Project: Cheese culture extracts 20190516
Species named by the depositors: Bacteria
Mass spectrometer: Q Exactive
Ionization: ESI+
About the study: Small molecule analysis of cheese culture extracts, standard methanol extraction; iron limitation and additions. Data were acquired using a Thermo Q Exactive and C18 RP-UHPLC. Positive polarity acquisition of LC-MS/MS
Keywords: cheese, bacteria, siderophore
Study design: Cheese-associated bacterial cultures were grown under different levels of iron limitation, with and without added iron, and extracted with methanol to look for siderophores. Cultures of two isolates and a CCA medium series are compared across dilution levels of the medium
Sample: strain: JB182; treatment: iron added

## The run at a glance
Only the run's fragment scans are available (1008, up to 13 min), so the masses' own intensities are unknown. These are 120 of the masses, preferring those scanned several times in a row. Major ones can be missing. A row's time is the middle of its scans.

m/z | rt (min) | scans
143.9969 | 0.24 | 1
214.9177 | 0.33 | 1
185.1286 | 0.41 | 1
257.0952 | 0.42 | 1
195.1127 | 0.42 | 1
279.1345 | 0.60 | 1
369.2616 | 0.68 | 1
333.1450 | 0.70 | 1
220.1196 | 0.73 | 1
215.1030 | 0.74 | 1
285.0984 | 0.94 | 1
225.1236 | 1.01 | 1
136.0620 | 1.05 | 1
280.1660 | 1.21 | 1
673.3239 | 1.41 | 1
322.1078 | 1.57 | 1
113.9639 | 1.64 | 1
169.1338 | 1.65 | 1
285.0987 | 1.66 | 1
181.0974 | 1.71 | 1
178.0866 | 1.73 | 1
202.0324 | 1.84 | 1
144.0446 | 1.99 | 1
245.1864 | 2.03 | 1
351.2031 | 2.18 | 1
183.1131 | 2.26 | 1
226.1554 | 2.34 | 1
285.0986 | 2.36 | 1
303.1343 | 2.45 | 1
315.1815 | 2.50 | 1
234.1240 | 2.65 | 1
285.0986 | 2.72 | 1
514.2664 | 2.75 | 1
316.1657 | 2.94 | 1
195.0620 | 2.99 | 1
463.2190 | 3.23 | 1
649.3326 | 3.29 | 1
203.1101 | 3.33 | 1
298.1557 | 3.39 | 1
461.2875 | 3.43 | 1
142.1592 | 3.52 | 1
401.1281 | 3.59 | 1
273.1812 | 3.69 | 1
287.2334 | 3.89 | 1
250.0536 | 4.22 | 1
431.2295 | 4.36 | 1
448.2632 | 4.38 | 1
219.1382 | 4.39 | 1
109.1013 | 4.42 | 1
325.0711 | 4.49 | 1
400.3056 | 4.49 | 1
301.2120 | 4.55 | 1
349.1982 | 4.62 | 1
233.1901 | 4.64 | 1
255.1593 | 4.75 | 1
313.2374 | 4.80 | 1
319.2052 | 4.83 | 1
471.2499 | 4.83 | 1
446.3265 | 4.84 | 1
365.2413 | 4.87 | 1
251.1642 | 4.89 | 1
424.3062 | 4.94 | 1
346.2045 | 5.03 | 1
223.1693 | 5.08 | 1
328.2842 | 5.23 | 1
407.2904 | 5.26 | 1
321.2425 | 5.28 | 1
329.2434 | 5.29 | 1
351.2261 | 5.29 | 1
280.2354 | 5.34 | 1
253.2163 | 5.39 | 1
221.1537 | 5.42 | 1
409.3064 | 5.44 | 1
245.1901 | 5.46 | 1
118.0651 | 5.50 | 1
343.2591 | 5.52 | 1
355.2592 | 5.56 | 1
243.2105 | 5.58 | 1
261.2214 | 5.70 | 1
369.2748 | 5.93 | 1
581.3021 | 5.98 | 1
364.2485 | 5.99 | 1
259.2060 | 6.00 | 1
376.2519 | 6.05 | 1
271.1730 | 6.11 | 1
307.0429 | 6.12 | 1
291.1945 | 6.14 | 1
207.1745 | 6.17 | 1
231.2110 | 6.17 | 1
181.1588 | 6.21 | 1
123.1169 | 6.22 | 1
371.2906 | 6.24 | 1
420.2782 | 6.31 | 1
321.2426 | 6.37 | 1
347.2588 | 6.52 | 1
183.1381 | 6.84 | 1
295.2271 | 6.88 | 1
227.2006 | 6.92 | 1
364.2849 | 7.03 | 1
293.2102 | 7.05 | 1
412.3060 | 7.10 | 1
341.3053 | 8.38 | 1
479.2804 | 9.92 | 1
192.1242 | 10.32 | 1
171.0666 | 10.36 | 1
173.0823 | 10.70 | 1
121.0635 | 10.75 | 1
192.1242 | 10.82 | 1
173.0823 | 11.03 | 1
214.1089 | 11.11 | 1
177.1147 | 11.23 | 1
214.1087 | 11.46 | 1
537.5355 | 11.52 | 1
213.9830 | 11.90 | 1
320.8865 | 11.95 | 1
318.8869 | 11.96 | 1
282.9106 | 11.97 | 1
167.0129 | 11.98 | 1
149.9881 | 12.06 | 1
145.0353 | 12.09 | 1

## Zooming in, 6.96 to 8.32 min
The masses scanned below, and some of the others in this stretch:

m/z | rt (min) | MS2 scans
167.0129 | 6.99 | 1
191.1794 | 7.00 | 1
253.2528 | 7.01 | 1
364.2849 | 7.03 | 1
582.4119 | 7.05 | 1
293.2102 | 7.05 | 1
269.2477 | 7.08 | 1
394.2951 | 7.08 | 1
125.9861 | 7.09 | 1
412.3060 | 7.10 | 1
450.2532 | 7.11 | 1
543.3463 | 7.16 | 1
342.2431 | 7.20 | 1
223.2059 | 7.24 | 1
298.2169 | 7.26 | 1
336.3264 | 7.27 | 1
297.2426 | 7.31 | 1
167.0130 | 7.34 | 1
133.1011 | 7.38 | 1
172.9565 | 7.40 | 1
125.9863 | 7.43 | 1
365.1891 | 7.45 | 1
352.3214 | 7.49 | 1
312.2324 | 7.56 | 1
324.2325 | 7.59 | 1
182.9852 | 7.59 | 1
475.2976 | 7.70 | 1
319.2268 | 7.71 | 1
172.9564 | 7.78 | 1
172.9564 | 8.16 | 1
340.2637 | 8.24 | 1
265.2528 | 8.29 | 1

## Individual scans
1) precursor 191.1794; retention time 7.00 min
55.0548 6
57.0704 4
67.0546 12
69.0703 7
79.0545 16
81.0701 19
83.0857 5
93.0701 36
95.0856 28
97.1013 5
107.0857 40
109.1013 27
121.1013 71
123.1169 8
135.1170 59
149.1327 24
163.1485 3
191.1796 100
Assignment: The ion is C14H23+.
Peak assignments: m/z 191.1796 C14H23+ precursor | m/z 163.1485 C12H19+ | m/z 149.1327 C11H17+ | m/z 135.1170 C10H15+ | m/z 123.1169 C9H15+ | m/z 121.1013 C9H13+ | m/z 109.1013 C8H13+ | m/z 107.0857 C8H11+ | m/z 97.1013 C7H13+ | m/z 95.0856 C7H11+ | m/z 93.0701 C7H9+ | m/z 83.0857 C6H11+ | m/z 81.0701 C6H9+ | m/z 79.0545 C6H7+ | m/z 69.0703 C5H9+ | m/z 67.0546 C5H7+ | m/z 57.0704 C4H9+ | m/z 55.0548 C4H7+

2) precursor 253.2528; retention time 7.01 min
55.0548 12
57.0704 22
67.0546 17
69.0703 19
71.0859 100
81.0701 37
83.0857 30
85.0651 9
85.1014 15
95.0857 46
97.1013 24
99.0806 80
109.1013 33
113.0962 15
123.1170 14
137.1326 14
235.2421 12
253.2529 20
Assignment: The ion is C17H33O+.
Peak assignments: m/z 253.2529 C17H33O+ precursor | m/z 235.2421 C17H31+ | m/z 137.1326 C10H17+ | m/z 123.1170 C9H15+ | m/z 113.0962 C7H13O+ | m/z 109.1013 C8H13+ | m/z 99.0806 C6H11O+ | m/z 97.1013 C7H13+ | m/z 95.0857 C7H11+ | m/z 85.1014 C6H13+ | m/z 85.0651 C5H9O+ | m/z 83.0857 C6H11+ | m/z 81.0701 C6H9+ | m/z 71.0859 C5H11+ | m/z 69.0703 C5H9+ | m/z 67.0546 C5H7+ | m/z 57.0704 C4H9+ | m/z 55.0548 C4H7+

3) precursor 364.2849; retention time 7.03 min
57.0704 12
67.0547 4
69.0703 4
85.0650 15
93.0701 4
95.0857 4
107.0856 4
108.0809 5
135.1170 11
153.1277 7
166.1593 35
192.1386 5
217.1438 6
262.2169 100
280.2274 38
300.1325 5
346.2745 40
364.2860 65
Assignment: Ion C22H38NO3+, likely [M+H]+ of C22H37NO3; structure open.
Peak assignments: m/z 364.2860 C22H38NO3+ precursor | m/z 346.2745 C22H36NO2+ | m/z 280.2274 C17H30NO2+ | m/z 262.2169 C17H28NO+ | m/z 192.1386 C12H18NO+ | m/z 166.1593 C11H20N+ | m/z 153.1277 C10H17O+ | m/z 135.1170 C10H15+ | m/z 108.0809 C7H10N+ | m/z 95.0857 C7H11+ | m/z 93.0701 C7H9+ | m/z 85.0650 C5H9O+ | m/z 69.0703 C5H9+ | m/z 67.0547 C5H7+ | m/z 57.0704 C4H9+

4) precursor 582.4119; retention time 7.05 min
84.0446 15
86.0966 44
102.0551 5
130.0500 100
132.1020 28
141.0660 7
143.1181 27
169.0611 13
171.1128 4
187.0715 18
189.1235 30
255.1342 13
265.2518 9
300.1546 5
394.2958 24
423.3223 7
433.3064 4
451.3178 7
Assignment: Best ion formula, uncertain: C31H56N3O7+.
Peak assignments: m/z 451.3178 C25H43N2O5+ | m/z 423.3223 C24H43N2O4+ | m/z 394.2958 C23H40NO4+ | m/z 255.1342 C12H19N2O4+ | m/z 189.1235 C8H17N2O3+ | m/z 187.0715 C7H11N2O4+ | m/z 171.1128 C8H15N2O2+ | m/z 169.0611 C7H9N2O3+ | m/z 143.1181 C7H15N2O+ | m/z 141.0660 C6H9N2O2+ | m/z 132.1020 C6H14NO2+ | m/z 130.0500 C5H8NO3+ | m/z 102.0551 C4H8NO2+ | m/z 86.0966 C5H12N+ | m/z 84.0446 C4H6NO+

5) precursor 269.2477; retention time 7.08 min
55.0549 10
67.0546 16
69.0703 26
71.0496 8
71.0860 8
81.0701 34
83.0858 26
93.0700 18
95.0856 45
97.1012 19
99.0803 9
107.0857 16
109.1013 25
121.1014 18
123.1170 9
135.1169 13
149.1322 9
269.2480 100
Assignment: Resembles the [M+H]+ spectrum of FA 18:1 (m/z 283.2632); the precursor differs by -CH2. Ion C17H33O2+, neutral C17H32O2. Reads as one CH2 fewer (demethylated form or lower homolog). Treat the relationship as a lead only.
Peak assignments: m/z 269.2480 C17H33O2+ precursor | m/z 135.1169 C10H15+ | m/z 123.1170 C9H15+ | m/z 121.1014 C9H13+ | m/z 109.1013 C8H13+ | m/z 107.0857 C8H11+ | m/z 99.0803 C6H11O+ | m/z 97.1012 C7H13+ | m/z 95.0856 C7H11+ | m/z 93.0700 C7H9+ | m/z 83.0858 C6H11+ | m/z 81.0701 C6H9+ | m/z 71.0860 C5H11+ | m/z 71.0496 C4H7O+ | m/z 69.0703 C5H9+ | m/z 67.0546 C5H7+ | m/z 55.0549 C4H7+

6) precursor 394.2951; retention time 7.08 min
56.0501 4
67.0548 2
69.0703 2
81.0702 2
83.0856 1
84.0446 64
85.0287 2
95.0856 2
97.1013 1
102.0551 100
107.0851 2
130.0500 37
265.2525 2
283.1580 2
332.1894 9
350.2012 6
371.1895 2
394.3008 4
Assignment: Best ion formula, uncertain: C23H40NO4+.
Peak assignments: m/z 130.0500 C5H8NO3+ | m/z 102.0551 C4H8NO2+ | m/z 84.0446 C4H6NO+

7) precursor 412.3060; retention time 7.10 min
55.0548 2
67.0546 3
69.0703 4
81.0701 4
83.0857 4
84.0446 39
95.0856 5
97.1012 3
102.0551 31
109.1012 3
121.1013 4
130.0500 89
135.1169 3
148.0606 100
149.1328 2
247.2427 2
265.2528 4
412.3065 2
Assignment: A weak lead: FA 18:1 amide of glutamic acid, C23H41NO5, [M+H]+.
Peak assignments: m/z 412.3065 C23H42NO5+ precursor | m/z 265.2528 C18H33O+ | m/z 148.0606 C5H10NO4+ | m/z 130.0500 C5H8NO3+ | m/z 121.1013 C9H13+ | m/z 102.0551 C4H8NO2+ | m/z 95.0856 C7H11+ | m/z 84.0446 C4H6NO+ | m/z 83.0857 C6H11+ | m/z 81.0701 C6H9+

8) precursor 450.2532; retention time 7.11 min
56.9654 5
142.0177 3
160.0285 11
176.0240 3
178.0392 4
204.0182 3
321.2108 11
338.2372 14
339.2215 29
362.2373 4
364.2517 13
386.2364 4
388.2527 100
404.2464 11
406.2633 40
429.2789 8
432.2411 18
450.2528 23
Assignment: Precursor loses CO2 to 406.2633, C5H7NO3 to 321.2108.

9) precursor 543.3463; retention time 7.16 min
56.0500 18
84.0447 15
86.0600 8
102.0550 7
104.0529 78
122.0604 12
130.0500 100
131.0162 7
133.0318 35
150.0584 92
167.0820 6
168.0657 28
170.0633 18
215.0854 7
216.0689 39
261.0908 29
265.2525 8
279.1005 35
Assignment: Ion C28H51N2O6S+, likely [M+H]+ of C28H50N2O6S; structure open.
Peak assignments: m/z 279.1005 C10H19N2O5S+ | m/z 265.2525 C18H33O+ | m/z 216.0689 C9H14NO3S+ | m/z 170.0633 C8H12NOS+ | m/z 168.0657 C8H10NO3+ | m/z 167.0820 C8H11N2O2+ | m/z 150.0584 C5H12NO2S+ | m/z 133.0318 C5H9O2S+ | m/z 131.0162 C5H7O2S+ | m/z 130.0500 C5H8NO3+ | m/z 122.0604 C7H8NO+ | m/z 104.0529 C4H10NS+ | m/z 102.0550 C4H8NO2+ | m/z 86.0600 C4H8NO+ | m/z 84.0447 C4H6NO+ | m/z 56.0500 C3H6N+
Ranked candidates for C28H50N2O6S [M+H]+: CCCCCCCCC=CCCCCCCCC(=O)NC(CCC(=O)O)C(=O)NC(CCSC)C(=O)O (in silico) 12% | something else 88%

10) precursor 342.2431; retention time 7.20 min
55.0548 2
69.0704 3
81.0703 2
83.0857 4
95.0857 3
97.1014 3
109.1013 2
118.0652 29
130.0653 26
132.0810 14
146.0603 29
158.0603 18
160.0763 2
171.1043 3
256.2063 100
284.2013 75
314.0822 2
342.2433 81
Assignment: The ion is C22H32NO2+.
Peak assignments: m/z 342.2433 C22H32NO2+ precursor | m/z 284.2013 C19H26NO+ | m/z 256.2063 C18H26N+ | m/z 158.0603 C10H8NO+ | m/z 146.0603 C9H8NO+ | m/z 132.0810 C9H10N+ | m/z 130.0653 C9H8N+ | m/z 118.0652 C8H8N+ | m/z 83.0857 C6H11+

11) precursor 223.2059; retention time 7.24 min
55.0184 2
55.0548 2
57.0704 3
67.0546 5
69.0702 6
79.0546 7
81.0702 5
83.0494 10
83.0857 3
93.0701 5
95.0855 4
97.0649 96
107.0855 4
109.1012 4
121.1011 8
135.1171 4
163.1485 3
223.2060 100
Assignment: The ion is C15H27O+.
Peak assignments: m/z 223.2060 C15H27O+ precursor | m/z 121.1011 C9H13+ | m/z 109.1012 C8H13+ | m/z 107.0855 C8H11+ | m/z 97.0649 C6H9O+ | m/z 95.0855 C7H11+ | m/z 93.0701 C7H9+ | m/z 83.0494 C5H7O+ | m/z 81.0702 C6H9+ | m/z 79.0546 C6H7+ | m/z 69.0702 C5H9+ | m/z 67.0546 C5H7+

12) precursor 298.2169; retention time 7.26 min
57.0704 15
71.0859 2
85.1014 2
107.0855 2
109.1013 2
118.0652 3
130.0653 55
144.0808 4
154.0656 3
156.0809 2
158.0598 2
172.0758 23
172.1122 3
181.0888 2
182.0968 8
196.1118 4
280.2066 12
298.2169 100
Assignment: The ion is C20H28NO+.
Peak assignments: m/z 298.2169 C20H28NO+ precursor | m/z 280.2066 C20H26N+ | m/z 196.1118 C14H14N+ | m/z 182.0968 C13H12N+ | m/z 172.1122 C12H14N+ | m/z 172.0758 C11H10NO+ | m/z 158.0598 C10H8NO+ | m/z 154.0656 C11H8N+ | m/z 144.0808 C10H10N+ | m/z 130.0653 C9H8N+ | m/z 118.0652 C8H8N+ | m/z 71.0859 C5H11+ | m/z 57.0704 C4H9+

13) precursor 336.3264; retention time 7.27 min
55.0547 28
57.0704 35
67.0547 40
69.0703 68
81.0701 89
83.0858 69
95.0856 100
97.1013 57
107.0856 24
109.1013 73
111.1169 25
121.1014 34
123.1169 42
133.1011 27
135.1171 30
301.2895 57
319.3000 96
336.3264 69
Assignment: Ion C22H42NO+, likely [M+H]+ of C22H41NO; structure open.
Peak assignments: m/z 336.3264 C22H42NO+ precursor | m/z 319.3000 C22H39O+ | m/z 301.2895 C22H37+ | m/z 135.1171 C10H15+ | m/z 133.1011 C10H13+ | m/z 123.1169 C9H15+ | m/z 121.1014 C9H13+ | m/z 111.1169 C8H15+ | m/z 109.1013 C8H13+ | m/z 107.0856 C8H11+ | m/z 97.1013 C7H13+ | m/z 95.0856 C7H11+ | m/z 83.0858 C6H11+ | m/z 81.0701 C6H9+ | m/z 69.0703 C5H9+ | m/z 67.0547 C5H7+ | m/z 57.0704 C4H9+ | m/z 55.0547 C4H7+

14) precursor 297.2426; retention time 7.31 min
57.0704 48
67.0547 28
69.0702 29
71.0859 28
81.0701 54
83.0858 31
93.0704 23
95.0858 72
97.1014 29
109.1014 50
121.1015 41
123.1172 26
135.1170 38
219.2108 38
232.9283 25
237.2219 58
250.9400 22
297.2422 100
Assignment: The ion is C18H33O3+.
Peak assignments: m/z 297.2422 C18H33O3+ precursor | m/z 237.2219 C16H29O+ | m/z 219.2108 C16H27+ | m/z 135.1170 C10H15+ | m/z 123.1172 C9H15+ | m/z 121.1015 C9H13+ | m/z 109.1014 C8H13+ | m/z 97.1014 C7H13+ | m/z 95.0858 C7H11+ | m/z 93.0704 C7H9+ | m/z 83.0858 C6H11+ | m/z 81.0701 C6H9+ | m/z 71.0859 C5H11+ | m/z 69.0702 C5H9+ | m/z 67.0547 C5H7+ | m/z 57.0704 C4H9+

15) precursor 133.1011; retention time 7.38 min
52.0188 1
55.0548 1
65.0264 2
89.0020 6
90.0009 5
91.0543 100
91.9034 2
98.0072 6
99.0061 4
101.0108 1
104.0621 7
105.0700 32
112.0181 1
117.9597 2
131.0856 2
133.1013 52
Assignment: The ion is C10H13+.
Peak assignments: m/z 133.1013 C10H13+ precursor | m/z 105.0700 C8H9+ | m/z 91.0543 C7H7+

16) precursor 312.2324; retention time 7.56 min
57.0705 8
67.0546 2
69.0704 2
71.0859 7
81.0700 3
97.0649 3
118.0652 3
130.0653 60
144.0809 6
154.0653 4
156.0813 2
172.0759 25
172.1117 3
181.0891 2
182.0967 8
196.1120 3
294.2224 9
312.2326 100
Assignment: Ion C21H30NO+, likely [M+H]+ of C21H29NO; structure open.
Peak assignments: m/z 312.2326 C21H30NO+ precursor | m/z 294.2224 C21H28N+ | m/z 196.1120 C14H14N+ | m/z 182.0967 C13H12N+ | m/z 172.1117 C12H14N+ | m/z 172.0759 C11H10NO+ | m/z 154.0653 C11H8N+ | m/z 144.0809 C10H10N+ | m/z 130.0653 C9H8N+ | m/z 118.0652 C8H8N+ | m/z 97.0649 C6H9O+ | m/z 81.0700 C6H9+ | m/z 71.0859 C5H11+ | m/z 57.0705 C4H9+

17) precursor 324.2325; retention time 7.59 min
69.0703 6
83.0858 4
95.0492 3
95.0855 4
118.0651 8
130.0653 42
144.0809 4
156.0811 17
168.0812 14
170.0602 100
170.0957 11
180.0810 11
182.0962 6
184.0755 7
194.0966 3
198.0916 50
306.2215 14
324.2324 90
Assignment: The ion is C22H30NO+.
Peak assignments: m/z 324.2324 C22H30NO+ precursor | m/z 306.2215 C22H28N+ | m/z 198.0916 C13H12NO+ | m/z 184.0755 C12H10NO+ | m/z 182.0962 C13H12N+ | m/z 180.0810 C13H10N+ | m/z 170.0957 C12H12N+ | m/z 170.0602 C11H8NO+ | m/z 168.0812 C12H10N+ | m/z 156.0811 C11H10N+ | m/z 130.0653 C9H8N+ | m/z 118.0651 C8H8N+ | m/z 69.0703 C5H9+

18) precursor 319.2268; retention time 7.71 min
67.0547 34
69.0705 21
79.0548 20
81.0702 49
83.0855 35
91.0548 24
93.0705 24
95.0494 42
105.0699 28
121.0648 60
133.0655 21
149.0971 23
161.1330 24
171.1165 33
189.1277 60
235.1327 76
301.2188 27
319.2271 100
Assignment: The ion is C20H31O3+.
Peak assignments: m/z 319.2271 C20H31O3+ precursor | m/z 235.1327 C14H19O3+ | m/z 189.1277 C13H17O+ | m/z 171.1165 C13H15+ | m/z 161.1330 C12H17+ | m/z 149.0971 C10H13O+ | m/z 133.0655 C9H9O+ | m/z 121.0648 C8H9O+ | m/z 105.0699 C8H9+ | m/z 95.0494 C6H7O+ | m/z 93.0705 C7H9+ | m/z 91.0548 C7H7+ | m/z 83.0855 C6H11+ | m/z 81.0702 C6H9+ | m/z 79.0548 C6H7+ | m/z 69.0705 C5H9+ | m/z 67.0547 C5H7+
Ranked candidates: Prostaglandin A1, CCCCCC(O)C=CC1C=CC(=O)C1CCCCCCC(=O)O as [M+H-H2O]+ 9% | 15-deoxy--delta12,14-Prostaglandin A1, CCCCCC=CC=C1C=CC(=O)C1CCCCCCC(=O)O as [M+H]+ 8% | CCCCCC(O)C=CC1=C(CCCCCCC(=O)O)CCC1=O as [M+H-H2O]+ 5% | CCCCC(O)CC=CC1C=CC(=O)C1CCCCCCC(=O)O as [M+H-H2O]+ 5% | something else 73%

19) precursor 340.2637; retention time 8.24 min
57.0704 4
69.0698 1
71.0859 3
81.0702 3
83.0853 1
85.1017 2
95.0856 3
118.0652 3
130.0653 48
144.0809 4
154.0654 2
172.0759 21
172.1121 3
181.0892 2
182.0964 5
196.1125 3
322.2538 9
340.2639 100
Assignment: The ion is C23H34NO+. Likely class: Indoles and derivatives.
Peak assignments: m/z 340.2639 C23H34NO+ precursor | m/z 322.2538 C23H32N+ | m/z 196.1125 C14H14N+ | m/z 182.0964 C13H12N+ | m/z 172.1121 C12H14N+ | m/z 172.0759 C11H10NO+ | m/z 154.0654 C11H8N+ | m/z 144.0809 C10H10N+ | m/z 130.0653 C9H8N+ | m/z 118.0652 C8H8N+ | m/z 95.0856 C7H11+ | m/z 81.0702 C6H9+ | m/z 71.0859 C5H11+ | m/z 57.0704 C4H9+

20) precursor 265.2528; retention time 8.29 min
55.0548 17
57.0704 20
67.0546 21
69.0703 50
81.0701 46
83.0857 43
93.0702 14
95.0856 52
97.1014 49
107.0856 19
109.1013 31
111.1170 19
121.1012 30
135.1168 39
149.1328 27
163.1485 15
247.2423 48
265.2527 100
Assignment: Lipid FA 18:1 (C18H34O2, [M+H-H2O]+), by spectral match. Double-bond position and branching are not determined.
Peak assignments: m/z 265.2527 C18H33O+ precursor | m/z 247.2423 C18H31+ | m/z 163.1485 C12H19+ | m/z 149.1328 C11H17+ | m/z 135.1168 C10H15+ | m/z 121.1012 C9H13+ | m/z 111.1170 C8H15+ | m/z 109.1013 C8H13+ | m/z 107.0856 C8H11+ | m/z 97.1014 C7H13+ | m/z 95.0856 C7H11+ | m/z 93.0702 C7H9+ | m/z 83.0857 C6H11+ | m/z 81.0701 C6H9+ | m/z 69.0703 C5H9+ | m/z 67.0546 C5H7+ | m/z 57.0704 C4H9+ | m/z 55.0548 C4H7+

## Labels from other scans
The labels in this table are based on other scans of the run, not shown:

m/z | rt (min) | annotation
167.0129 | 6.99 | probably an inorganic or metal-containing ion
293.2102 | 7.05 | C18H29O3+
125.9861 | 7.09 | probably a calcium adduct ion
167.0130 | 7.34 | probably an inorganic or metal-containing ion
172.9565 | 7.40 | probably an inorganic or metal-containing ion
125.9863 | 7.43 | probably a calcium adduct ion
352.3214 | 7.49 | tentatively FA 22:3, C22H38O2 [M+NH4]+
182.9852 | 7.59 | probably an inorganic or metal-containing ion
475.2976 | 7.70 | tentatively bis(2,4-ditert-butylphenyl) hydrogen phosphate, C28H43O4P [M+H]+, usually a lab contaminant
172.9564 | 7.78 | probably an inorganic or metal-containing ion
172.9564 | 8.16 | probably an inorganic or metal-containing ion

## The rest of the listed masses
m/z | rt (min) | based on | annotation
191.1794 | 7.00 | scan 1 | C14H23+
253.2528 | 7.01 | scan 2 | C17H33O+
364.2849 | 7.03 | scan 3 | probably C22H37NO3 [M+H]+
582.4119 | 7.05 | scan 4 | tentatively C31H56N3O7+
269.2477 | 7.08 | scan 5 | probably C17H32O2 [M+H]+
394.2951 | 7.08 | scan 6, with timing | probably [M+H-H2O]+ of the molecule that gives 412.3060 (tentatively FA 18:1 amide of glutamic acid)
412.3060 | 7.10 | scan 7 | tentatively FA 18:1 amide of glutamic acid, C23H41NO5 [M+H]+
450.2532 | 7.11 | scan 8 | no label
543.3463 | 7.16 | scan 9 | probably C28H50N2O6S [M+H]+
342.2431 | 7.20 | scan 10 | C22H32NO2+
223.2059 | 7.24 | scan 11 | C15H27O+
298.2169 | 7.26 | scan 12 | C20H28NO+
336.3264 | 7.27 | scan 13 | probably C22H41NO [M+H]+
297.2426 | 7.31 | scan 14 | C18H33O3+
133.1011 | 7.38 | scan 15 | C10H13+
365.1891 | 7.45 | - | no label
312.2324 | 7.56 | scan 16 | probably C21H29NO [M+H]+
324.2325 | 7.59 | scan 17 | C22H30NO+
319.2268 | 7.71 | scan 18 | C20H31O3+
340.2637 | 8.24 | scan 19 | C23H34NO+
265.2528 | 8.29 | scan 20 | putatively FA 18:1, C18H34O2 [M+H-H2O]+

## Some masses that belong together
- At 7.10 min, 2 masses probably come from one molecule, tentatively FA 18:1 amide of glutamic acid (C23H41NO5): 412.3060 [M+H]+ and 394.2951 [M+H-H2O]+.